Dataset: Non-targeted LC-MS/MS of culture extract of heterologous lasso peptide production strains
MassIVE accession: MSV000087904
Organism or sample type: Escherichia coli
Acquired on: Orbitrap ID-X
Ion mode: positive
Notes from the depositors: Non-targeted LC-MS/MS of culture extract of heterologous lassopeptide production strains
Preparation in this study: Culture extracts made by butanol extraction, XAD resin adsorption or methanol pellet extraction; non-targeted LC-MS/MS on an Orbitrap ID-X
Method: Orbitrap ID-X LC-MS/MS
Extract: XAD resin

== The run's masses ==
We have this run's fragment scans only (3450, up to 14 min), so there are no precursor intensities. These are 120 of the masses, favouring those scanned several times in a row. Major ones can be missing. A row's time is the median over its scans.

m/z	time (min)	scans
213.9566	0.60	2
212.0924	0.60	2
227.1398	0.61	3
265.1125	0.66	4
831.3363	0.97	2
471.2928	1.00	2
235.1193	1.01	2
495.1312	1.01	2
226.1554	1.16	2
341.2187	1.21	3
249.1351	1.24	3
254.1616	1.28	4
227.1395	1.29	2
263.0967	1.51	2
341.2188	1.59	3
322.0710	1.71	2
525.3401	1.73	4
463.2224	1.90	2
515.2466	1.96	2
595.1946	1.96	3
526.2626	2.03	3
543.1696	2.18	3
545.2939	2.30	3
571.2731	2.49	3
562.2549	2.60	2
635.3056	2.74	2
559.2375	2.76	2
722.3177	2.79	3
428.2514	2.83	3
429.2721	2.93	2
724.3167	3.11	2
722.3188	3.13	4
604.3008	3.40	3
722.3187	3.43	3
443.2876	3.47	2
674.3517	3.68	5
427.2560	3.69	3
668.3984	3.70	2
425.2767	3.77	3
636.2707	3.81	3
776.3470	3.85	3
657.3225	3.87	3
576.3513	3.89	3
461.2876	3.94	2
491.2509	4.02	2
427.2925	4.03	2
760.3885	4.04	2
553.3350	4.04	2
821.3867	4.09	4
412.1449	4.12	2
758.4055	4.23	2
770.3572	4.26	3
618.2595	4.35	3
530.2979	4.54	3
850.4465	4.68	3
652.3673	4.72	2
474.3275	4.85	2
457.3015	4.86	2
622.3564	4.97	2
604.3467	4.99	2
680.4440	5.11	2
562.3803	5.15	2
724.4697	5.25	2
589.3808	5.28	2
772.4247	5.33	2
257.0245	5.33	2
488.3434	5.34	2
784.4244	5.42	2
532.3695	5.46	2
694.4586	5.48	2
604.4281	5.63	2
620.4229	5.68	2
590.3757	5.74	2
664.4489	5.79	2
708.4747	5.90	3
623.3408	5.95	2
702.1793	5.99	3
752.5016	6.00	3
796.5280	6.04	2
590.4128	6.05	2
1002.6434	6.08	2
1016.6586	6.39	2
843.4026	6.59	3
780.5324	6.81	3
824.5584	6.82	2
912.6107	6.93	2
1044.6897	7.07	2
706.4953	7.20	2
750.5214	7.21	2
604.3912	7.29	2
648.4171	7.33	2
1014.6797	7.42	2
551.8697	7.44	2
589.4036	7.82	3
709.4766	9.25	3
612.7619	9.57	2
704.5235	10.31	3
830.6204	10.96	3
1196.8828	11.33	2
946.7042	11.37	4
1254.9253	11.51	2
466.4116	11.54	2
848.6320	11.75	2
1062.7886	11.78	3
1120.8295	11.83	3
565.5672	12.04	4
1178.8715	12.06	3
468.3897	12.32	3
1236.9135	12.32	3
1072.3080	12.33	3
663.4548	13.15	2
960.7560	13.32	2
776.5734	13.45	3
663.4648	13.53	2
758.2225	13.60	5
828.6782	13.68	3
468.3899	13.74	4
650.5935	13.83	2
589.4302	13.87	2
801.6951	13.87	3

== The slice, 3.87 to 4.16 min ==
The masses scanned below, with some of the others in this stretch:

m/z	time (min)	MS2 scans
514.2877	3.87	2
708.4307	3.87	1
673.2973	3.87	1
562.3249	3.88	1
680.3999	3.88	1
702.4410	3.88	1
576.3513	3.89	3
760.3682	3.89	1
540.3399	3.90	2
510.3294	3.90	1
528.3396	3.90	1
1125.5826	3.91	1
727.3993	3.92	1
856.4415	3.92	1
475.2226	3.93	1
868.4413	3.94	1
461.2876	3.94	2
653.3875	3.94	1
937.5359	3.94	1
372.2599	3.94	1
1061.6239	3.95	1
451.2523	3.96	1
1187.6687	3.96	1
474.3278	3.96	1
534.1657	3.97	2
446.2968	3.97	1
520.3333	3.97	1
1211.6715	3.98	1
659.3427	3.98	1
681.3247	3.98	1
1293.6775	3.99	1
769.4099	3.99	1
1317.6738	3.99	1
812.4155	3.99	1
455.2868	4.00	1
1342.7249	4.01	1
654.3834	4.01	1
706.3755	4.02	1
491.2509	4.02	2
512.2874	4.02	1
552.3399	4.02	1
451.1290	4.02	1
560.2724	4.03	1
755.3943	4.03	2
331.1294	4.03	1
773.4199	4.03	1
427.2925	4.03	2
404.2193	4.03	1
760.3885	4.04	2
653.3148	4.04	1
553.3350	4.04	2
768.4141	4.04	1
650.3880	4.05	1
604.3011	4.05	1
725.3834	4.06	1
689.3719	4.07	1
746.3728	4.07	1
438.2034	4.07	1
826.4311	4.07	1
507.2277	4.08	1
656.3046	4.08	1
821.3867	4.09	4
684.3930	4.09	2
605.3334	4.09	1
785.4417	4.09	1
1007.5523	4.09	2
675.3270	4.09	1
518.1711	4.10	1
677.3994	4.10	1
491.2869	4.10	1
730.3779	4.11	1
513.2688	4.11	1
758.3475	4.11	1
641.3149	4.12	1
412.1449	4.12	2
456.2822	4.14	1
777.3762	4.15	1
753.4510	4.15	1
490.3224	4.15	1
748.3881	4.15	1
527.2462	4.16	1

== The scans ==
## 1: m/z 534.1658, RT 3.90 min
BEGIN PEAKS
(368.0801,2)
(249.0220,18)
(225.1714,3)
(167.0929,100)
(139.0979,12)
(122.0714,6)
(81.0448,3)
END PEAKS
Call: Small ions: 167.0929 C7H11N4O+, 139.0979 C6H11N4+, 122.0714 C6H8N3+. Candidate ion formulas, none certain: C23H28N5O8S+ 0.10.

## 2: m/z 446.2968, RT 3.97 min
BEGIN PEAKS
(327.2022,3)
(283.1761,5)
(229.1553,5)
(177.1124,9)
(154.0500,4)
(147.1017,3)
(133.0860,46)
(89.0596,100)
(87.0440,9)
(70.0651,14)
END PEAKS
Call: Ion C19H44NO10+, likely [M+NH4]+ of C19H40O10; structure open. Likely class: Organooxygen compounds.
Fragment ions: 87.0440 = C4H7O2+; 89.0596 = C4H9O2+; 177.1124 = C8H17O4+; 283.1761 = C12H27O7+ (loss of C7H17NO3)

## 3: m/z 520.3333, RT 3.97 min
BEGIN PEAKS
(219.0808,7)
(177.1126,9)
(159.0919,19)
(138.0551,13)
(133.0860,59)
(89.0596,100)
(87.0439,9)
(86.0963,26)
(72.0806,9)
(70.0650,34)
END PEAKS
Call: Tentative composition C22H50NO12+. Likely class: Organooxygen compounds.
Fragment ions: 87.0439 = C4H7O2+; 89.0596 = C4H9O2+; 177.1126 = C8H17O4+; 219.0808 = C16H11O+

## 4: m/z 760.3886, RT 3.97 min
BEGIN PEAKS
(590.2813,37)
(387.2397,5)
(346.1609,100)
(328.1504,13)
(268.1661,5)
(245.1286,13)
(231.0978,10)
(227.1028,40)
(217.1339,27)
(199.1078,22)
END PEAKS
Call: Ion C36H54N7O11+, likely [M+H]+ of C36H53N7O11; structure open. A better scan would help confirm this.
Fragment ions: 199.1078 = C9H15N2O3+; 217.1339 = C13H17N2O+; 227.1028 = C10H15N2O4+; 231.0978 = C9H15N2O5+; 245.1286 = C14H17N2O2+; 268.1661 = C13H22N3O3+; 590.2813 = C28H40N5O9+ (loss of C8H14N2O2)

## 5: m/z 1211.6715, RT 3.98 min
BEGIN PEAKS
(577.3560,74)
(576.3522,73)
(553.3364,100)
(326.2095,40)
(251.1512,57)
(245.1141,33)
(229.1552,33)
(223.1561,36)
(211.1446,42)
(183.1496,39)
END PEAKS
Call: Not annotated.

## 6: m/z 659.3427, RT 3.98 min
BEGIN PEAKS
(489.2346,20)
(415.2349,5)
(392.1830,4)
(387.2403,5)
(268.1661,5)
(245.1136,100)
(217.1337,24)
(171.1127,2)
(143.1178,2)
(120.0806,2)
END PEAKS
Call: [M+H]+ of C32H46N6O9; probably CC(NC(=O)C(N)C(C)C)C(=O)N1CCCC1C(=O)NC(Cc1ccccc1)C(=O)N1CCCC1C(=O)NC(CCC(=O)O)C(=O)O or a near isomer. Likely class: Carboxylic acids and derivatives.
Fragment ions: 217.1337 = C13H17N2O+; 268.1661 = C13H22N3O3+; 387.2403 = C21H31N4O3+; 415.2349 = C22H31N4O4+; 489.2346 = C24H33N4O7+ (loss of C8H14N2O2)

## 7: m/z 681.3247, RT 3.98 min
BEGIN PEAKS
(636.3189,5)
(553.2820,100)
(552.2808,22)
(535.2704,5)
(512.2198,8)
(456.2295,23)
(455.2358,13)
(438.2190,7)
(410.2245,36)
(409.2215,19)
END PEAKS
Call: Elutes with scan 6, and the two masses fit one molecule, C32H46N6O9, as [M+H]+ there and [M+Na]+ here. That would make the ion C32H46N6NaO9+.
Chance of each structure for C32H46N6O9 [M+Na]+: CC(NC(=O)C(N)C(C)C)C(=O)N1CCCC1C(=O)NC(Cc1ccccc1)C(=O)N1CCCC1C(=O)NC(CCC(=O)O)C(=O)O 28%; other 72%
Fragment ions: 455.2358 = C20H36N2NaO8+; 512.2198 = C30H30N3O5+

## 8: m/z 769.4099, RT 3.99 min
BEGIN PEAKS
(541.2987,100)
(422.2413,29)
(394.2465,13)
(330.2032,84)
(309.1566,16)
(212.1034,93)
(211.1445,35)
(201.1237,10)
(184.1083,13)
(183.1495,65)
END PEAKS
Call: Ion C34H57N8O12+, likely [M+H]+ of C34H56N8O12; structure open.
Fragment ions: 183.1495 = C10H19N2O+; 184.1083 = C8H14N3O2+; 201.1237 = C9H17N2O3+; 211.1445 = C11H19N2O2+; 212.1034 = C9H14N3O3+

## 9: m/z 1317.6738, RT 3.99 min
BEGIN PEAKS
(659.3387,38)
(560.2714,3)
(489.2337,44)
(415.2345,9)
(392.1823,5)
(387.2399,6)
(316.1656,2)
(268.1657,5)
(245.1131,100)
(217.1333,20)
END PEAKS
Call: Appears at about the same time as scan 6, and the two masses fit one molecule, C32H46N6O9, as [M+H]+ there and [2M+H]+ here. The ion is then C64H93N12O18+.
Fragment ions: 217.1333 = C13H17N2O+; 245.1131 = C10H17N2O5+; 268.1657 = C13H22N3O3+; 387.2399 = C21H31N4O3+

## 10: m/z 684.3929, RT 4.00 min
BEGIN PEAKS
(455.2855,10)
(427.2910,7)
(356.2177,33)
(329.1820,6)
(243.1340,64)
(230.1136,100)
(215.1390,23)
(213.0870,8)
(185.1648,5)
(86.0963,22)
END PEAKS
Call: Ion C31H54N7O10+, likely [M+H]+ of C31H53N7O10; structure open. Likely class: Carboxylic acids and derivatives.
Fragment ions: 86.0963 = C5H12N+; 185.1648 = C10H21N2O+; 213.0870 = C9H13N2O4+; 215.1390 = C10H19N2O3+; 230.1136 = C9H16N3O4+; 243.1340 = C11H19N2O4+; 356.2177 = C17H30N3O5+

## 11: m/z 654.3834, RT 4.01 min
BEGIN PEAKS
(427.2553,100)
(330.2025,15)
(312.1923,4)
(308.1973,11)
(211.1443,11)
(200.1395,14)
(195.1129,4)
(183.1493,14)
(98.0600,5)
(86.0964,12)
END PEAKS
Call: Ion C30H52N7O9+, likely [M+H]+ of C30H51N7O9; structure open. Likely class: Polypeptides.
Chance of each structure for C30H51N7O9 [M+H]+: CCC(C)C(NC(=O)C(N)CC(N)=O)C(=O)N1CCCC1C(=O)N1CCCC1C(=O)NC(CC(C)C)C(=O)NC(C(=O)O)C(C)O 52%; CC(C)CC(NC(=O)C1CCCN1C(=O)C1CCCN1C(=O)C(CC(C)C)NC(=O)C(N)CC(N)=O)C(=O)NC(C(=O)O)C(C)O 6%; CCC(C)C(NC(=O)C1CCCN1C(=O)C1CCCN1C(=O)C(NC(=O)C(N)CC(N)=O)C(C)CC)C(=O)NC(C(=O)O)C(C)O (in silico) 3%; other 39%
Fragment ions: 86.0964 = C5H12N+; 98.0600 = C5H8NO+; 183.1493 = C10H19N2O+; 195.1129 = C10H15N2O2+; 200.1395 = C9H18N3O2+; 211.1443 = C11H19N2O2+; 308.1973 = C16H26N3O3+; 427.2553 = C20H35N4O6+

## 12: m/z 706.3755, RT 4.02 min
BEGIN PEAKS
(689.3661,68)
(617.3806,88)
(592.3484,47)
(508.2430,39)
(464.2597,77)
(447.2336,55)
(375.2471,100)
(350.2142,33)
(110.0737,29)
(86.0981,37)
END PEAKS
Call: Comes out with scan 10, and the two masses fit one molecule, C31H53N7O10, as [M+H]+ there and [M+Na]+ here. The ion is then C31H53N7NaO10+.
Fragment ions: 350.2142 = C12H28N7O5+; 508.2430 = C28H34N3O6+

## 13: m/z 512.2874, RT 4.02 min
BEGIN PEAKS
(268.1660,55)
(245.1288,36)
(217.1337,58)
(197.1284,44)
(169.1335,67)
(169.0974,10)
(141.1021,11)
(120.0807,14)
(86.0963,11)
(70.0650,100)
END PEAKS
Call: Ion C27H38N5O5+, likely [M+H]+ of C27H37N5O5; structure open. Likely class: Carboxylic acids and derivatives.
Chance of each structure for C27H37N5O5 [M+H]+: CC1NC(=O)C(C(C)C)NC(=O)C2CCCN2C(=O)C(Cc2ccccc2)NC(=O)C2CCCN2C1=O (in silico) 15%; other 85%
Fragment ions: 70.0650 = C4H8N+; 86.0963 = C5H12N+; 120.0807 = C8H10N+; 141.1021 = C7H13N2O+; 169.0974 = C8H13N2O2+; 169.1335 = C9H17N2O+; 197.1284 = C10H17N2O2+; 217.1337 = C13H17N2O+; 245.1288 = C14H17N2O2+; 268.1660 = C13H22N3O3+

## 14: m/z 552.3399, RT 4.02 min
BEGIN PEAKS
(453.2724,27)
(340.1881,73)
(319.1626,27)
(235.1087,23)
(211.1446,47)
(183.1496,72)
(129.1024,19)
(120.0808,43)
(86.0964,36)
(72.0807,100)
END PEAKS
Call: Ion C27H46N5O7+, likely [M+H]+ of C27H45N5O7; structure open. Likely class: Carboxylic acids and derivatives.
Fragment ions: 72.0807 = C4H10N+; 86.0964 = C5H12N+; 120.0808 = C8H10N+; 129.1024 = C6H13N2O+; 183.1496 = C10H19N2O+; 211.1446 = C11H19N2O2+; 235.1087 = C12H15N2O3+

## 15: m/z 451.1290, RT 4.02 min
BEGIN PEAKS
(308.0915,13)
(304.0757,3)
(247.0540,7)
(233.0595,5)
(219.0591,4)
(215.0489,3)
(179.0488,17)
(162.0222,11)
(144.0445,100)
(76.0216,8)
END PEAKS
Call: Ion C19H23N4O7S+, likely [M+H]+ of C19H22N4O7S; structure open. Likely class: Carboxylic acids and derivatives.
Chance of each structure for C19H22N4O7S [M+H]+: NC(CCC(=O)NC(CSC(=O)c1c[nH]c2ccccc12)C(=O)NCC(=O)O)C(=O)O (in silico) 12%; O=C(O)CNC(=O)C(CS)NC(=O)CCC(NC(=O)c1c[nH]c2ccccc12)C(=O)O (in silico) 8%; other 80%
Fragment ions: 76.0216 = C2H6NS+; 144.0445 = C9H6NO+; 162.0222 = C5H8NO3S+; 247.0540 = C12H11N2O2S+

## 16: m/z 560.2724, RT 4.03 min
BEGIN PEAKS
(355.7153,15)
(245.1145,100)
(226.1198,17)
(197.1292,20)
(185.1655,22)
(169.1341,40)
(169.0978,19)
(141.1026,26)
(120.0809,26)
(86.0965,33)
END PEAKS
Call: Tentative composition C27H38N5O8+.
Fragment ions: 86.0965 = C5H12N+; 120.0809 = C8H10N+; 141.1026 = C7H13N2O+; 169.0978 = C8H13N2O2+; 169.1341 = C9H17N2O+; 185.1655 = C10H21N2O+; 197.1292 = C10H17N2O2+

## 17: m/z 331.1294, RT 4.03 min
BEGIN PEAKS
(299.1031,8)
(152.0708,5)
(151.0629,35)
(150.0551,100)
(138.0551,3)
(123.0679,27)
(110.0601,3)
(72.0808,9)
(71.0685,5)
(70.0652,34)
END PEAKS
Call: Candidate ion formulas, none certain: C17H19N2O5+ 0.74. If right, neutral C17H18N2O5, [M+H]+. If C17H19N2O5+: peaks explained: 299.1031 C16H15N2O4+, 152.0708 C8H10NO2+, 150.0551 C8H8NO2+, 72.0808 C4H10N+, 70.0652 C4H8N+.

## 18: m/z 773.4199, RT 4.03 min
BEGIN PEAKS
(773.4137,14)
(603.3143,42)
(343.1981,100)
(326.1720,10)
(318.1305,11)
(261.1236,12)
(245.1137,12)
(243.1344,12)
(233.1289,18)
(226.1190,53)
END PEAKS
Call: Ion C35H58N8NaO10+, likely [M+Na]+ of C35H58N8O10; structure open. This ion alone may not settle the call.
Fragment ions: 226.1190 = C10H16N3O3+; 233.1289 = C13H17N2O2+; 261.1236 = C14H17N2O3+; 773.4137 = precursor

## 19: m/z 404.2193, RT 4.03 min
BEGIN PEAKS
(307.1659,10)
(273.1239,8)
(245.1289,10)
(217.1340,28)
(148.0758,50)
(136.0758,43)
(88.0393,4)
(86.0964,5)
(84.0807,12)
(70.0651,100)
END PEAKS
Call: Ion C21H30N3O5+, likely [M+H]+ of C21H29N3O5; structure open.
Fragment ions: 70.0651 = C4H8N+; 84.0807 = C5H10N+; 86.0964 = C5H12N+; 88.0393 = C3H6NO2+; 136.0758 = C8H10NO+; 148.0758 = C9H10NO+; 217.1340 = C13H17N2O+ (loss of C8H13NO4); 245.1289 = C14H17N2O2+ (loss of C7H13NO3); 273.1239 = C15H17N2O3+ (loss of C6H13NO2); 307.1659 = C16H23N2O4+ (loss of C5H7NO)

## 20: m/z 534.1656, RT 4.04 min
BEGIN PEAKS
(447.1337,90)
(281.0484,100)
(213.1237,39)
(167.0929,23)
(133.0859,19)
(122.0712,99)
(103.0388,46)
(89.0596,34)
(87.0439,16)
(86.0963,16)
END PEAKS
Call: Small ions: 167.0929 C7H11N4O+, 122.0712 C6H8N3+, 103.0388 C4H7O3+, 89.0596 C4H9O2+, 87.0439 C4H7O2+, 86.0963 C5H12N+.

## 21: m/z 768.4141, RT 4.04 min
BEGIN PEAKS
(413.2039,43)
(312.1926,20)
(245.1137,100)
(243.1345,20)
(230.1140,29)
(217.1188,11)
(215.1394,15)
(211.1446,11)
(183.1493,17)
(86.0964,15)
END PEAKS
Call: Tentative composition C35H58N7O12+. A better scan would help confirm this.
Fragment ions: 86.0964 = C5H12N+; 183.1493 = C10H19N2O+; 211.1446 = C11H19N2O2+; 215.1394 = C10H19N2O3+; 413.2039 = C18H29N4O7+

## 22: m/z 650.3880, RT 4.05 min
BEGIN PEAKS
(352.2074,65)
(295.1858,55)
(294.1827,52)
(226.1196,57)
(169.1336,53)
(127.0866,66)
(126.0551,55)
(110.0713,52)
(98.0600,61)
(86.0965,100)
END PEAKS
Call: Tentative composition C31H52N7O8+.
Fragment ions: 86.0965 = C5H12N+; 98.0600 = C5H8NO+; 110.0713 = C5H8N3+; 126.0551 = C6H8NO2+; 127.0866 = C6H11N2O+; 169.1336 = C9H17N2O+; 226.1196 = C10H16N3O3+; 295.1858 = C12H27N2O6+

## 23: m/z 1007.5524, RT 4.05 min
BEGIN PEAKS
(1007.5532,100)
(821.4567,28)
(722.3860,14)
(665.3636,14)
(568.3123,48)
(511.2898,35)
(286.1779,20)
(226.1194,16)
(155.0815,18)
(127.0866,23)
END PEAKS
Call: Tentative composition C50H75N10O12+. This ion alone may not settle the call.
Fragment ions: 127.0866 = C6H11N2O+; 155.0815 = C7H11N2O2+; 226.1194 = C10H16N3O3+; 286.1779 = C14H20N7+; 1007.5532 = precursor

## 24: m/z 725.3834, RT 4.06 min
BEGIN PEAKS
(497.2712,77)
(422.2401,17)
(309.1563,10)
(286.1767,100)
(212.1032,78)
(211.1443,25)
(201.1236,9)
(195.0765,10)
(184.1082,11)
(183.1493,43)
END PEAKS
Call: Ion C32H53N8O11+, likely [M+H]+ of C32H52N8O11; structure open. Likely class: Polypeptides.
Fragment ions: 183.1493 = C10H19N2O+; 184.1082 = C8H14N3O2+; 195.0765 = C9H11N2O3+; 201.1236 = C9H17N2O3+; 211.1443 = C11H19N2O2+; 212.1032 = C9H14N3O3+

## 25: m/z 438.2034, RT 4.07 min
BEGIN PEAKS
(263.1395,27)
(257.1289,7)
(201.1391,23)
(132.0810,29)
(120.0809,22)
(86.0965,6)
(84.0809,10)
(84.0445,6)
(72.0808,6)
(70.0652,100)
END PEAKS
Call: Tentative composition C24H28N3O5+.
Fragment ions: 70.0652 = C4H8N+; 72.0808 = C4H10N+; 84.0445 = C4H6NO+; 84.0809 = C5H10N+; 86.0965 = C5H12N+; 120.0809 = C8H10N+; 132.0810 = C9H10N+; 201.1391 = C13H17N2+; 257.1289 = C15H17N2O2+ (loss of C9H11NO3); 263.1395 = C14H19N2O3+ (loss of C10H9NO2)

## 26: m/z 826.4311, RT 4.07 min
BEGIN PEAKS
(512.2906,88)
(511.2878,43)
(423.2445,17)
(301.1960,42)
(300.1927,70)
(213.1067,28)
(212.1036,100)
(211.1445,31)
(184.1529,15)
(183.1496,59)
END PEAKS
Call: Ion C36H60N9O13+, likely [M+H]+ of C36H59N9O13; structure open. A better scan would help confirm this.
Fragment ions: 183.1496 = C10H19N2O+; 211.1445 = C11H19N2O2+; 212.1036 = C9H14N3O3+; 301.1960 = C23H25+

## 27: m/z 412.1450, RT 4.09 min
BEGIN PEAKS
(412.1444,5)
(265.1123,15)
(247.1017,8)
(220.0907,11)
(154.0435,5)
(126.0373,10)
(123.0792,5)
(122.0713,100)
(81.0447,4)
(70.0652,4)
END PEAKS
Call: Candidate ion formulas, none certain: C20H22N5O3S+ 0.52. If right, neutral C20H21N5O3S, [M+H]+. If C20H22N5O3S+: assigned product ions: 265.1123 C12H17N4OS+, 247.1017 C12H15N4S+, 220.0907 C11H14N3S+, 154.0435 C6H8N3S+, 126.0373 C6H8NS+, 122.0713 C6H8N3+, 81.0447 C4H5N2+, 70.0652 C4H8N+.

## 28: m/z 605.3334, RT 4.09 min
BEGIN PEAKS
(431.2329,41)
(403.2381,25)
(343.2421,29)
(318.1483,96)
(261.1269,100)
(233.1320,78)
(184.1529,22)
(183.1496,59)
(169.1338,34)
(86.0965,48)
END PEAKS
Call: Small ions: 169.1338 C9H17N2O+, 86.0965 C5H12N+.

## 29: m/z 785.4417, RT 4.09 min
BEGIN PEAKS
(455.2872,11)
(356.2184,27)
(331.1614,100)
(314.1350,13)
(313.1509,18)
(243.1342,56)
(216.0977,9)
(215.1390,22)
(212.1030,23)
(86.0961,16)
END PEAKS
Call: Ion C35H61N8O12+, likely [M+H]+ of C35H60N8O12; structure open.
Fragment ions: 86.0961 = C5H12N+; 212.1030 = C9H14N3O3+; 215.1390 = C10H19N2O3+; 216.0977 = C8H14N3O4+; 243.1342 = C11H19N2O4+

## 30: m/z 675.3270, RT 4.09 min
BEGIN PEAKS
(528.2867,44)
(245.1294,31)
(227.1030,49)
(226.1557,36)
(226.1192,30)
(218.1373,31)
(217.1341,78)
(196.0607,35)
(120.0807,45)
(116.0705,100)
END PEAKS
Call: Small ions: 120.0807 C8H10N+, 116.0705 C5H10NO2+.

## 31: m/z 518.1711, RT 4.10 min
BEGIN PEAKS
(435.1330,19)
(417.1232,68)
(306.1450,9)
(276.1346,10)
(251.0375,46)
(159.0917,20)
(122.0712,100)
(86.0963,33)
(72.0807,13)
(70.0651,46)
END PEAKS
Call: Tentative composition C23H28N5O7S+.
Fragment ions: 70.0651 = C4H8N+; 72.0807 = C4H10N+; 86.0963 = C5H12N+; 122.0712 = C6H8N3+; 159.0917 = C10H11N2+; 251.0375 = C12H11O4S+; 276.1346 = C14H18N3O3+; 306.1450 = C15H20N3O4+; 417.1232 = C19H21N4O5S+ (loss of C4H7NO2); 435.1330 = C19H23N4O6S+ (loss of C4H5NO)

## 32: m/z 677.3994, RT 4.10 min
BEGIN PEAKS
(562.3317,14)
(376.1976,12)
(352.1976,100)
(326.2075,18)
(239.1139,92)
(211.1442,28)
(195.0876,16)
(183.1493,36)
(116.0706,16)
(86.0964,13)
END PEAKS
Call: Ion C32H53N8O8+, likely [M+H]+ of C32H52N8O8; structure open.
Fragment ions: 86.0964 = C5H12N+; 116.0706 = C5H10NO2+; 183.1493 = C10H19N2O+; 195.0876 = C8H11N4O2+; 211.1442 = C11H19N2O2+; 239.1139 = C10H15N4O3+

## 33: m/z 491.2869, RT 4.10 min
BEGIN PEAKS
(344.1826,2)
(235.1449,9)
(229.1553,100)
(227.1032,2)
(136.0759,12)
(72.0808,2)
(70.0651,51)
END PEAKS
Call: Tentative composition C25H39N4O6+.
Fragment ions: 70.0651 = C4H8N+; 136.0759 = C8H10NO+; 229.1553 = C11H21N2O3+; 235.1449 = C13H19N2O2+

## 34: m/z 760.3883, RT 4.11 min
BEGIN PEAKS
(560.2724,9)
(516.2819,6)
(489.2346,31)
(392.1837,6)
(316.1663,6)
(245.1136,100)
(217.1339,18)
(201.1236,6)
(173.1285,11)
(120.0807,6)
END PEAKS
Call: Ion C36H54N7O11+, likely [M+H]+ of C36H53N7O11; structure open. Likely class: Polypeptides.
Fragment ions: 120.0807 = C8H10N+; 173.1285 = C8H17N2O2+; 201.1236 = C9H17N2O3+; 217.1339 = C13H17N2O+; 316.1663 = C17H22N3O3+; 392.1837 = C20H22N7O2+; 560.2724 = C27H38N5O8+

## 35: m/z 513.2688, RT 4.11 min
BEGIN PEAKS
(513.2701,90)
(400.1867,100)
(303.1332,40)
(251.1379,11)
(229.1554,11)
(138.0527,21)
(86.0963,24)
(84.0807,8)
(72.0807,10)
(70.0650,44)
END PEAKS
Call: Ion C25H38N4NaO6+, likely [M+Na]+ of C25H38N4O6; structure open.
Chance of each structure for C25H38N4O6 [M+Na]+: tyrosyl-l-valyl-l-prolyl-l-leucine, CC(C)CC(NC(=O)C1CCCN1C(=O)C(NC(=O)C(N)Cc1ccc(O)cc1)C(C)C)C(=O)O 12%; CCC(C)C(NC(=O)C1CCCN1C(=O)C(NC(=O)C(N)Cc1ccc(O)cc1)C(C)C)C(=O)O (in silico) 4%; other 84%
Fragment ions: 70.0650 = C4H8N+; 72.0807 = C4H10N+; 84.0807 = C5H10N+; 86.0963 = C5H12N+; 138.0527 = C5H9NNaO2+; 251.1379 = C11H20N2NaO3+; 303.1332 = C16H19N2O4+; 513.2701 = precursor

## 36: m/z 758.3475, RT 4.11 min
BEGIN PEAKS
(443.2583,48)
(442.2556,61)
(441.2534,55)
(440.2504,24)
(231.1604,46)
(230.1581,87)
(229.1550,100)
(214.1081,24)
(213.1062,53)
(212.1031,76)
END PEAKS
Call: Ion C34H48N9O11+, likely [M+H]+ of C34H47N9O11; structure open. A better scan would help confirm this.
Fragment ions: 212.1031 = C9H14N3O3+; 229.1550 = C11H21N2O3+; 231.1604 = C13H19N4+; 441.2534 = C29H33N2O2+

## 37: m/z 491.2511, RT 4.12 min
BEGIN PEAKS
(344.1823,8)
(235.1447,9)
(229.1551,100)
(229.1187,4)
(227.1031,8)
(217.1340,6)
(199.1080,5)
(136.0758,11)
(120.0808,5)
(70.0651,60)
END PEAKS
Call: Ion C24H35N4O7+, likely [M+H]+ of C24H34N4O7; structure open. A better scan would help confirm this.
Chance of each structure for C24H34N4O7 [M+H]+: CC(C)C(NC(=O)C(CCC(=O)O)NC(=O)C1CCCN1C(=O)C(N)Cc1ccccc1)C(=O)O (in silico) 18%; other 82%
Fragment ions: 70.0651 = C4H8N+; 120.0808 = C8H10N+; 136.0758 = C8H10NO+; 199.1080 = C9H15N2O3+; 217.1340 = C13H17N2O+; 227.1031 = C10H15N2O4+; 229.1187 = C10H17N2O4+; 229.1551 = C11H21N2O3+; 235.1447 = C13H19N2O2+; 344.1823 = C15H26N3O6+ (loss of C9H9NO)

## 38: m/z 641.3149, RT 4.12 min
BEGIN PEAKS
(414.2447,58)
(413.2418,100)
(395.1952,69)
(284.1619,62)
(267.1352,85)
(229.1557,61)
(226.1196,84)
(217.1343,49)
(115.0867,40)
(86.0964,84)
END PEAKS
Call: Small ions: 115.0867 C5H11N2O+, 86.0964 C5H12N+.

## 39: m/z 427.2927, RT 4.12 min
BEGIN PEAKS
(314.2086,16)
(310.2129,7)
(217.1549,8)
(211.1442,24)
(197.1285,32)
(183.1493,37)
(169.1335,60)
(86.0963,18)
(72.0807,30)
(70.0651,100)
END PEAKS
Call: Ion C21H39N4O5+, likely [M+H]+ of C21H38N4O5; structure open.
Fragment ions: 70.0651 = C4H8N+; 72.0807 = C4H10N+; 86.0963 = C5H12N+; 169.1335 = C9H17N2O+; 183.1493 = C10H19N2O+; 197.1285 = C10H17N2O2+; 211.1442 = C11H19N2O2+; 217.1549 = C10H21N2O3+; 310.2129 = C16H28N3O3+ (loss of C5H11NO2); 314.2086 = C15H28N3O4+ (loss of C6H11NO)

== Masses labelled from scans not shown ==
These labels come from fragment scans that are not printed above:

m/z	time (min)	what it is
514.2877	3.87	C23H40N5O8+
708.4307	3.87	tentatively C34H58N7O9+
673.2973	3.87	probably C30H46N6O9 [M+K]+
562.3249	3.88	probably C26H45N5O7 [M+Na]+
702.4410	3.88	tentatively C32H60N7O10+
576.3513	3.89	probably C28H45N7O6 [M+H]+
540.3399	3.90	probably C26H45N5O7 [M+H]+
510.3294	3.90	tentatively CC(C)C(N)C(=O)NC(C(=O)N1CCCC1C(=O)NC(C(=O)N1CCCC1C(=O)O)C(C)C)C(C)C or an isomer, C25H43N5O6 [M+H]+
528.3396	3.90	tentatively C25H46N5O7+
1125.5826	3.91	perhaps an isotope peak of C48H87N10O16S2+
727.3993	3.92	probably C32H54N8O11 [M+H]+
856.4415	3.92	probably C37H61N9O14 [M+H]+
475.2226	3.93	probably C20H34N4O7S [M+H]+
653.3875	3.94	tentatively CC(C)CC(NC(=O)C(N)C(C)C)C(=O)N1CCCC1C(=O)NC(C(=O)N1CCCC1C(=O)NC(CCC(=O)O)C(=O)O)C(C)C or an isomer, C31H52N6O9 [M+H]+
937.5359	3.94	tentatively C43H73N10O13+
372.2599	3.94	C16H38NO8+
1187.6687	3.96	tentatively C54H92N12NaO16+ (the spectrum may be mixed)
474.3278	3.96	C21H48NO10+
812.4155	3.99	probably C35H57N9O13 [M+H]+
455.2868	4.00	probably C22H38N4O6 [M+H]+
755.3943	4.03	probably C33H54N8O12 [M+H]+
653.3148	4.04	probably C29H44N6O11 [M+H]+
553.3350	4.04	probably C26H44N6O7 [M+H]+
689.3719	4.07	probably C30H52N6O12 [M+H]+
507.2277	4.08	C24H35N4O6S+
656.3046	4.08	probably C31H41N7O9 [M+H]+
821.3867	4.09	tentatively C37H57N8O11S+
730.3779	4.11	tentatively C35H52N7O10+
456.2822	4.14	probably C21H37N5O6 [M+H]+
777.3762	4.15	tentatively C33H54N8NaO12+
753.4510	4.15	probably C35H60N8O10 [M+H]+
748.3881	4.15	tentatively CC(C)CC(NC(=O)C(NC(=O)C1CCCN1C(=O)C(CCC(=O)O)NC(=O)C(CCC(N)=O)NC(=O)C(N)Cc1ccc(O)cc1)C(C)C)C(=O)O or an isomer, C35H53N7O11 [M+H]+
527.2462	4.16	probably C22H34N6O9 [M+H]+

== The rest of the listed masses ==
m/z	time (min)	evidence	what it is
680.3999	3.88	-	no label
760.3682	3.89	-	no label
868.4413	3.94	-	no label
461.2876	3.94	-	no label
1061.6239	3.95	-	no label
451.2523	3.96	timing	probably [M+Na]+ of the molecule that gives 446.2968 (C19H40O10)
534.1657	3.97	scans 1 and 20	no label
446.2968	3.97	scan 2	probably C19H40O10 [M+NH4]+
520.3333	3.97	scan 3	tentatively C22H50NO12+
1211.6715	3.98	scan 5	no label
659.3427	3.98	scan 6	likely CC(NC(=O)C(N)C(C)C)C(=O)N1CCCC1C(=O)NC(Cc1ccccc1)C(=O)N1CCCC1C(=O)NC(CCC(=O)O)C(=O)O or an isomer, C32H46N6O9 [M+H]+
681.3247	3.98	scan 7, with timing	probably [M+Na]+ of the molecule that gives 659.3427 (C32H46N6O9)
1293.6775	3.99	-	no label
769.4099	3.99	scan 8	probably C34H56N8O12 [M+H]+
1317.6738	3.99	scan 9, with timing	probably [2M+H]+ of the molecule that gives 659.3427 (C32H46N6O9)
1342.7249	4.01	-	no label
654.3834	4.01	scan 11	probably C30H51N7O9 [M+H]+
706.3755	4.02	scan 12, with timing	probably [M+Na]+ of the molecule that gives 684.3930 (C31H53N7O10)
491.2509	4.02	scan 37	probably C24H34N4O7 [M+H]+
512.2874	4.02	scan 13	probably C27H37N5O5 [M+H]+
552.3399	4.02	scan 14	probably C27H45N5O7 [M+H]+
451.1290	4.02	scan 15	probably C19H22N4O7S [M+H]+
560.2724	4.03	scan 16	tentatively C27H38N5O8+
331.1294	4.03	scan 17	no label
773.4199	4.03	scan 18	probably C35H58N8O10 [M+Na]+
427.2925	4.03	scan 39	probably C21H38N4O5 [M+H]+
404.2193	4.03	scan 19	probably C21H29N3O5 [M+H]+
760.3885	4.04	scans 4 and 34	probably C36H53N7O11 [M+H]+
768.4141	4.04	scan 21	tentatively C35H58N7O12+
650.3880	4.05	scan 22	tentatively C31H52N7O8+
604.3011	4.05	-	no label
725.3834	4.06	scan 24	probably C32H52N8O11 [M+H]+
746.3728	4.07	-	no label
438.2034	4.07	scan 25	tentatively C24H28N3O5+
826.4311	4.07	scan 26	probably C36H59N9O13 [M+H]+
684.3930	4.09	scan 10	probably C31H53N7O10 [M+H]+
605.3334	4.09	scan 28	no label
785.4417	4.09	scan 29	probably C35H60N8O12 [M+H]+
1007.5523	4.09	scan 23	tentatively C50H75N10O12+
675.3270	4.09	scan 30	no label
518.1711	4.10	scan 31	tentatively C23H28N5O7S+
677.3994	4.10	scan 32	probably C32H52N8O8 [M+H]+
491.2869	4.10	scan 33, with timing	probably [M+H]+ of the molecule that gives 513.2688 (C25H38N4O6)
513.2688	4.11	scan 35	probably C25H38N4O6 [M+Na]+
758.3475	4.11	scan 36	probably C34H47N9O11 [M+H]+
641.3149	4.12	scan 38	no label
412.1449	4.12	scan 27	no label
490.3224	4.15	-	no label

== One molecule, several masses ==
- At 3.97 min, 2 masses probably come from one molecule, C19H40O10: 446.2968 [M+NH4]+ and 451.2523 [M+Na]+.
- At 3.98 min, 3 masses probably come from one molecule, likely CC(NC(=O)C(N)C(C)C)C(=O)N1CCCC1C(=O)NC(Cc1ccccc1)C(=O)N1CCCC1C(=O)NC(CCC(=O)O)C(=O)O or an isomer (C32H46N6O9): 659.3427 [M+H]+, 681.3247 [M+Na]+ and 1317.6738 [2M+H]+.
- At 4.09 min, 2 masses probably come from one molecule, C31H53N7O10: 684.3930 [M+H]+ and 706.3755 [M+Na]+.
- At 4.11 min, 2 masses probably come from one molecule, C25H38N4O6: 513.2688 [M+Na]+ and 491.2869 [M+H]+.